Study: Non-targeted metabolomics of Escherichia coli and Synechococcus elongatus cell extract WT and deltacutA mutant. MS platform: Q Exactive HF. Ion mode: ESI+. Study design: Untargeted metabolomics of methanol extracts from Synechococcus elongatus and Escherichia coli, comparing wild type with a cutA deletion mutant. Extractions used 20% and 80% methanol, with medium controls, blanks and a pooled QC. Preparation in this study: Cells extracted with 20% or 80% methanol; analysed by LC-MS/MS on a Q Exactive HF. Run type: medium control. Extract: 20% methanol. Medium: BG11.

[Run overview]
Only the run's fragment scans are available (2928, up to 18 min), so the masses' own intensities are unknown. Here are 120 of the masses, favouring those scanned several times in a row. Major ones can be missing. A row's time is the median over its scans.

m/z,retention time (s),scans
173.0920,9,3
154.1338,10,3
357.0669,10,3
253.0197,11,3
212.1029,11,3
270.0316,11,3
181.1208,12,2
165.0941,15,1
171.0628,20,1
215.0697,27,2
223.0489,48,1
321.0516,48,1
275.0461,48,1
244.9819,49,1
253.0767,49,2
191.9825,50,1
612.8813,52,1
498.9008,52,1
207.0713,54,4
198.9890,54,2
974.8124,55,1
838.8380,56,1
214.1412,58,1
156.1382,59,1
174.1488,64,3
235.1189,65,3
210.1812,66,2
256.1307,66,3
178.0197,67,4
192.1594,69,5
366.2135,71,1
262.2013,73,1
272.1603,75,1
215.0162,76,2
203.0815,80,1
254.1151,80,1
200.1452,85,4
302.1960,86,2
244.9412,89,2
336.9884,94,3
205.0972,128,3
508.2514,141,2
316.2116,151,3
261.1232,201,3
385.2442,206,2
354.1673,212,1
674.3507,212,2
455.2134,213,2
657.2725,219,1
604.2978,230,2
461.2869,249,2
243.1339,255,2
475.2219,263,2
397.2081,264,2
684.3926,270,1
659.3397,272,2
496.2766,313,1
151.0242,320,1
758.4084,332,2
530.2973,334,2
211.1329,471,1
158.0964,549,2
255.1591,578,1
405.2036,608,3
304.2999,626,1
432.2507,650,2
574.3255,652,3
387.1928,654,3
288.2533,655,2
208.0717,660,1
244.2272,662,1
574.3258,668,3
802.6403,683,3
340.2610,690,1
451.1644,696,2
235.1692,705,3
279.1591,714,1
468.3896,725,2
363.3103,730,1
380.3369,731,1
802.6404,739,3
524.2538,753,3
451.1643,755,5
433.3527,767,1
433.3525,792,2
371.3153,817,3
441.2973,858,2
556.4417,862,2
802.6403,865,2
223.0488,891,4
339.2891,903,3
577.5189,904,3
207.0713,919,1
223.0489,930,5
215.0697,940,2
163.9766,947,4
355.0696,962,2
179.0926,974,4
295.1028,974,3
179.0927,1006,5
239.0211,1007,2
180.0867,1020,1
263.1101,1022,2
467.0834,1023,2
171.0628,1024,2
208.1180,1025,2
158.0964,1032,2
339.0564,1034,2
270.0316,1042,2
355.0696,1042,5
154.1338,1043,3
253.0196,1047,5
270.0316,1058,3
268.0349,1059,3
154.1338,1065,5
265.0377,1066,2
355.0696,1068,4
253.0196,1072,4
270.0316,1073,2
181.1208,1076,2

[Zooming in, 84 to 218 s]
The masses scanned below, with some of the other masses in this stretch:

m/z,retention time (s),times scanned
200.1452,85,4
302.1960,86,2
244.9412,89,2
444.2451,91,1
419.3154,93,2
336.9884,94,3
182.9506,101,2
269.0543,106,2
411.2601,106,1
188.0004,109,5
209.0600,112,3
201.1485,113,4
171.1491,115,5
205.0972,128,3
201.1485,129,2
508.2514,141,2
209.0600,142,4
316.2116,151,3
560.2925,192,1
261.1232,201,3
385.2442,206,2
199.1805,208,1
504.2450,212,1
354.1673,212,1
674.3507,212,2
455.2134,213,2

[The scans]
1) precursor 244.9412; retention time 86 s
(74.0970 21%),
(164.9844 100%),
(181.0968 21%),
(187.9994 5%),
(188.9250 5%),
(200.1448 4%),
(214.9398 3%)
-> Reads as inorganic or metal-containing ion.

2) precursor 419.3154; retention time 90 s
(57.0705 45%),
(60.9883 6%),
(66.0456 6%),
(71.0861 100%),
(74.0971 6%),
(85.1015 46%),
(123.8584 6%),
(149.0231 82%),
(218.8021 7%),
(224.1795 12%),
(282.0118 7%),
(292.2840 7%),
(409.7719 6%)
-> Fragments with one fitting formula: 85.1015 C6H13+, 71.0861 C5H11+. Formula: undetermined. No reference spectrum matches.

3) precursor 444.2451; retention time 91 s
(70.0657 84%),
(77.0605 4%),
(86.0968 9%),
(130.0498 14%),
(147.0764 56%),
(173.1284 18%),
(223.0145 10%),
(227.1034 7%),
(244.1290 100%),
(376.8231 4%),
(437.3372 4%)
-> Likely formula C19H33N5O7 ([M+H]+, ion C19H34N5O7+).
Annotated peaks: 70.0657: C4H8N+; 86.0968: C5H12N+; 130.0498: C5H8NO3+; 147.0764: C5H11N2O3+; 173.1284: C8H17N2O2+; 227.1034: C10H15N2O4+; 244.1290: C10H18N3O4+

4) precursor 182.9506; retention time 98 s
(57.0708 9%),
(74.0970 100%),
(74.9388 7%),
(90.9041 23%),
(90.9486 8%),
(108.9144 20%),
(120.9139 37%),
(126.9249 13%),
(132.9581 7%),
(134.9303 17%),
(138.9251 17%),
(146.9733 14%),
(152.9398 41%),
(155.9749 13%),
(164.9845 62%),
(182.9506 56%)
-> Reads as inorganic or metal-containing ion.

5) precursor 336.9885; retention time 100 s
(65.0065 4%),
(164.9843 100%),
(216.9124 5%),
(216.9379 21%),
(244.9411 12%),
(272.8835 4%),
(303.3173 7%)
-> Reads as inorganic or metal-containing ion.

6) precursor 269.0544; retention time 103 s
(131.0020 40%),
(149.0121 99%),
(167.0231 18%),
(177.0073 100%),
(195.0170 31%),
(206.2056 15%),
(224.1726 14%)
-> Reads as metal adduct ion.

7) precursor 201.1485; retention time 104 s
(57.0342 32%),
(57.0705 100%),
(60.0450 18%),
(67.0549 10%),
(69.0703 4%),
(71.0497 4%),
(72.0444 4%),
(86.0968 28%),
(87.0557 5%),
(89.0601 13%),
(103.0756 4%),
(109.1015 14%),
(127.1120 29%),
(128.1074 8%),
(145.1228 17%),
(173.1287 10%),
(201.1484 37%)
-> Fragments with one fitting formula: 173.1287 C8H17N2O2+, 145.1228 C8H17O2+, 128.1074 C7H14NO+, 127.1120 C8H15O+, 109.1015 C8H13+, 89.0601 C4H9O2+. Formula: undetermined. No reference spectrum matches.

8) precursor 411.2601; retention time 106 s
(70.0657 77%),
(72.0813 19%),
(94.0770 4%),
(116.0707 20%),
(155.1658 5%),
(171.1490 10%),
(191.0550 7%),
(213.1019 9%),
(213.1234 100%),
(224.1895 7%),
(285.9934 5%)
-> [M+H]+ of C20H34N4O5; probably CC(C)C(N)C(=O)NC(C(=O)N1CCCC1C(=O)N1CCCC1C(=O)O)C(C)C or a near isomer. Class: Polypeptides.
Annotated peaks: 70.0657: C4H8N+; 72.0813: C4H10N+; 116.0707: C5H10NO2+; 171.1490: C9H19N2O+; 213.1019: C13H13N2O+; 213.1234: C10H17N2O3+

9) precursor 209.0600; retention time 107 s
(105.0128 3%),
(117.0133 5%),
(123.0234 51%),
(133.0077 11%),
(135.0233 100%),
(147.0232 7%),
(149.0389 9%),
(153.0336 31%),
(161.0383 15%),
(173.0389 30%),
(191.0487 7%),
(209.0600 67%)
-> Mass differences fit 2 H2O to 173.0389. Ranked ion formulas (unconfirmed): C14H9O2+, score 0.90. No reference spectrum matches.

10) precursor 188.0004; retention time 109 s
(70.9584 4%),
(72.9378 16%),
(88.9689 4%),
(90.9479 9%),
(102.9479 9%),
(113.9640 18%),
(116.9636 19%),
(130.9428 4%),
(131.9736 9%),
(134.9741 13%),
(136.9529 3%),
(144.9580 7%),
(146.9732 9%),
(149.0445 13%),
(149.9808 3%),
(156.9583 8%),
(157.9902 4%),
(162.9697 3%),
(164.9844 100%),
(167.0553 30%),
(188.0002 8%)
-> Reads as inorganic or metal-containing ion.

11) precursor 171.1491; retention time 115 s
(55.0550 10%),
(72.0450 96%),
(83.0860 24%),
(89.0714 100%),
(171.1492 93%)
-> Likely formula C9H18N2O ([M+H]+, ion C9H19N2O+).
Structure candidates for C9H18N2O [M+H]+, most likely first: 3-Cyclohexyl-1,1-dimethylurea, CN(C)C(=O)NC1CCCCC1 0.28; something else 0.72
Annotated peaks: 55.0550: C4H7+; 72.0450: C3H6NO+; 83.0860: C6H11+; 89.0714: C3H9N2O+; 171.1492: C9H19N2O+ (precursor)

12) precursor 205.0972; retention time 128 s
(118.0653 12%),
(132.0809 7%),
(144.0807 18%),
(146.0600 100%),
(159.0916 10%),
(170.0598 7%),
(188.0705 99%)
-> Tryptophan, C11H12N2O2, [M+H]+, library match (level 2). SMILES [nH]1cc(CC(N)C(=O)O)c2ccccc12 Could also be O=C(O)CNCc1c[nH]c2ccccc12. Class: Indoles and derivatives.
Annotated peaks: 118.0653: C8H8N+; 132.0809: C9H10N+; 144.0807: C10H10N+; 146.0600: C9H8NO+; 159.0916: C10H11N2+; 170.0598: C11H8NO+; 188.0705: C11H10NO2+

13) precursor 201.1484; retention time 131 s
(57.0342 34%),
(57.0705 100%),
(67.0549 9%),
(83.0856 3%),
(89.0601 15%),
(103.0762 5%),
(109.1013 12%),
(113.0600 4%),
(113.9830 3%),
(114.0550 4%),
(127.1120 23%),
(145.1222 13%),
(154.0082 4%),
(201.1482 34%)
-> Composition C11H21O3+; not identified further.
Annotated peaks: 57.0342: C3H5O+; 57.0705: C4H9+; 67.0549: C5H7+; 103.0762: C5H11O2+; 109.1013: C8H13+; 113.0600: C6H9O2+; 127.1120: C8H15O+; 145.1222: C8H17O2+; 201.1482: C11H21O3+ (precursor)

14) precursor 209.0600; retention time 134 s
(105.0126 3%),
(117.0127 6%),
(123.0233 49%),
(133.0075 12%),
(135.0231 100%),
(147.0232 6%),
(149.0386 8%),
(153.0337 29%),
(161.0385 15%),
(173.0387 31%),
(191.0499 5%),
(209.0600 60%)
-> Precursor ion composition C14H9O2+; no structure assigned.

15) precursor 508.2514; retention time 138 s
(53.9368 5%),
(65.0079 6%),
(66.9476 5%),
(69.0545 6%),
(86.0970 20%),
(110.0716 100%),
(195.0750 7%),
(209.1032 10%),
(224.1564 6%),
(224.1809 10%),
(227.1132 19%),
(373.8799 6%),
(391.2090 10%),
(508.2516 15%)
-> Likely formula C22H33N7O7 ([M+H]+, ion C22H34N7O7+). Class: Polypeptides.
Structure candidates for C22H33N7O7 [M+H]+, most likely first: CCC(C)C(NC(=O)CNC(=O)C1CCC(=O)N1)C(=O)NC(Cc1cnc[nH]1)C(=O)NC(C)C(=O)O (in silico) 0.21; something else 0.79
Annotated peaks: 86.0970: C5H12N+; 110.0716: C5H8N3+; 227.1132: C8H19O7+; 391.2090: C18H27N6O4+; 508.2516: C22H34N7O7+ (precursor)

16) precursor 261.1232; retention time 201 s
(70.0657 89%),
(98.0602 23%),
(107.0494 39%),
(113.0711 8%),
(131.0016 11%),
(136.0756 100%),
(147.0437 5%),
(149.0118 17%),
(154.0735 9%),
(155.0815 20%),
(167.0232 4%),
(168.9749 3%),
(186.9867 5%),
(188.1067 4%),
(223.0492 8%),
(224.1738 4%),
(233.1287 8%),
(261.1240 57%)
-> Neutral formula C14H16N2O3 ([M+H]+); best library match cyclo(tyrosyl-prolyl), SMILES c1cc(O)ccc1CC1N=C(O)C2CCCN2C1=O. (Carboxylic acids and derivatives).
Annotated peaks: 70.0657: C4H8N+ pyrrolinium (proline/pyrrolidine immonium); 98.0602: C5H8NO+; 107.0494: C7H7O+ hydroxybenzyl; 113.0711: C5H9N2O+; 136.0756: C8H10NO+ tyrosine immonium; 147.0437: C9H7O2+; 155.0815: C7H11N2O2+ (*C1N=C(O)C2CCCN2C1=O); 188.1067: C12H14NO+; 233.1287: C13H17N2O2+; 261.1240: C14H17N2O3+ (precursor)

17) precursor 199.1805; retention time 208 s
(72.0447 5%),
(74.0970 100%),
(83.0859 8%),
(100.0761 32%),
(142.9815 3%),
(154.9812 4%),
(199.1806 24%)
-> Likely formula C11H22N2O ([M+H]+, ion C11H23N2O+).
Structure candidates for C11H22N2O [M+H]+, most likely first: 3-cyclohexyl-1,1-diethylurea, CCN(CC)C(=O)NC1CCCCC1 0.20; something else 0.80
Annotated peaks: 72.0447: C3H6NO+; 74.0970: C4H12N+; 83.0859: C6H11+; 100.0761: C5H10NO+; 199.1806: C11H23N2O+ (precursor)

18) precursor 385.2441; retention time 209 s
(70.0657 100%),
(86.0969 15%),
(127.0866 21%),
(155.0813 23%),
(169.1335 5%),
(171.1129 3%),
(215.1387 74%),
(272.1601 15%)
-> Likely formula C18H32N4O5 ([M+H]+, ion C18H33N4O5+). Class: Polypeptides.
Structure candidates for C18H32N4O5 [M+H]+, most likely first: CC(C)CC(N)C(=O)NCC(=O)N1CCCC1C(=O)NC(C(=O)O)C(C)C (in silico) 0.11; CCC(C)C(N)C(=O)NCC(=O)N1CCCC1C(=O)NC(C(=O)O)C(C)C (in silico) 0.09; something else 0.80
Annotated peaks: 70.0657: C4H8N+; 86.0969: C5H12N+; 127.0866: C6H11N2O+; 155.0813: C7H11N2O2+; 169.1335: C9H17N2O+; 215.1387: C10H19N2O3+; 272.1601: C12H22N3O4+

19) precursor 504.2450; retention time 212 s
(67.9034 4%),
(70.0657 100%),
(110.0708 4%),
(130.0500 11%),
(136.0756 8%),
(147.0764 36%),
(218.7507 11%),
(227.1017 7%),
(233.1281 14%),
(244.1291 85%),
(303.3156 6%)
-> Likely formula C24H33N5O7 ([M+H]+, ion C24H34N5O7+). Class: Polypeptides.
Structure candidates for C24H33N5O7 [M+H]+, most likely first: NC(=O)CCC(NC(=O)C1CCCN1C(=O)C(Cc1ccc(O)cc1)NC(=O)C1CCCN1)C(=O)O (in silico) 0.23; something else 0.77
Annotated peaks: 70.0657: C4H8N+; 130.0500: C5H8NO3+; 136.0756: C8H10NO+; 147.0764: C5H11N2O3+; 233.1281: C13H17N2O2+; 244.1291: C10H18N3O4+

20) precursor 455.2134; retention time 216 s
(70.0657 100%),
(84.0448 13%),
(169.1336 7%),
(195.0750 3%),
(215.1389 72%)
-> Composition C20H31N4O8+; not identified further.
Annotated peaks: 70.0657: C4H8N+; 84.0448: C4H6NO+; 169.1336: C9H17N2O+; 215.1389: C10H19N2O3+

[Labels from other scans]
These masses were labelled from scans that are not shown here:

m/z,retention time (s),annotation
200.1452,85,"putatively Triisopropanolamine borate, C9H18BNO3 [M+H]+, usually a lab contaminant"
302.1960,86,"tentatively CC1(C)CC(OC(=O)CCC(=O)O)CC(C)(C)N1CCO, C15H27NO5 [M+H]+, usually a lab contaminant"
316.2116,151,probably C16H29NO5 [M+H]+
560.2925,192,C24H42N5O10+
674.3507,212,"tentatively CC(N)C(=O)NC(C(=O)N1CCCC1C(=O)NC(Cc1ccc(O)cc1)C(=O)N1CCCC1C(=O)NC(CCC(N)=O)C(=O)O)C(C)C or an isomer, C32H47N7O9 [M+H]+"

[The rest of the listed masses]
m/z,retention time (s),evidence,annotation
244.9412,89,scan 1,probably an inorganic or metal-containing ion
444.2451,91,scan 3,probably C19H33N5O7 [M+H]+
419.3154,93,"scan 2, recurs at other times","unknown (perhaps background, or a peak's tail)"
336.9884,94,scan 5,probably an inorganic or metal-containing ion
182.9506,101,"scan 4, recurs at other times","probably an inorganic or metal-containing ion (perhaps background, or a peak's tail)"
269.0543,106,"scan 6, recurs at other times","probably a metal adduct ion (perhaps background, or a peak's tail)"
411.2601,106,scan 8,"likely CC(C)C(N)C(=O)NC(C(=O)N1CCCC1C(=O)N1CCCC1C(=O)O)C(C)C or an isomer, C20H34N4O5 [M+H]+"
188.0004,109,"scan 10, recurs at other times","probably an inorganic or metal-containing ion (perhaps background, or a peak's tail)"
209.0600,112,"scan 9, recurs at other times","unknown (perhaps background, or a peak's tail)"
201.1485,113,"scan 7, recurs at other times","unknown (perhaps background, or a peak's tail)"
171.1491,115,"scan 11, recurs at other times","probably C9H18N2O [M+H]+ (perhaps background, or a peak's tail)"
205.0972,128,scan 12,"putatively Tryptophan or an isomer, C11H12N2O2 [M+H]+"
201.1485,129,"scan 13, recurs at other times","C11H21O3+ (perhaps background, or a peak's tail)"
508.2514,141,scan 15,probably C22H33N7O7 [M+H]+
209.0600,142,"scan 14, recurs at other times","C14H9O2+ (perhaps background, or a peak's tail)"
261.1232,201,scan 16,"putatively cyclo(tyrosyl-prolyl), C14H16N2O3 [M+H]+"
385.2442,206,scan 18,probably C18H32N4O5 [M+H]+
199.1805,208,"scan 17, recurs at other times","probably C11H22N2O [M+H]+ (perhaps background, or a peak's tail)"
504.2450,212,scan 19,probably C24H33N5O7 [M+H]+
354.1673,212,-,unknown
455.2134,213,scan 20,C20H31N4O8+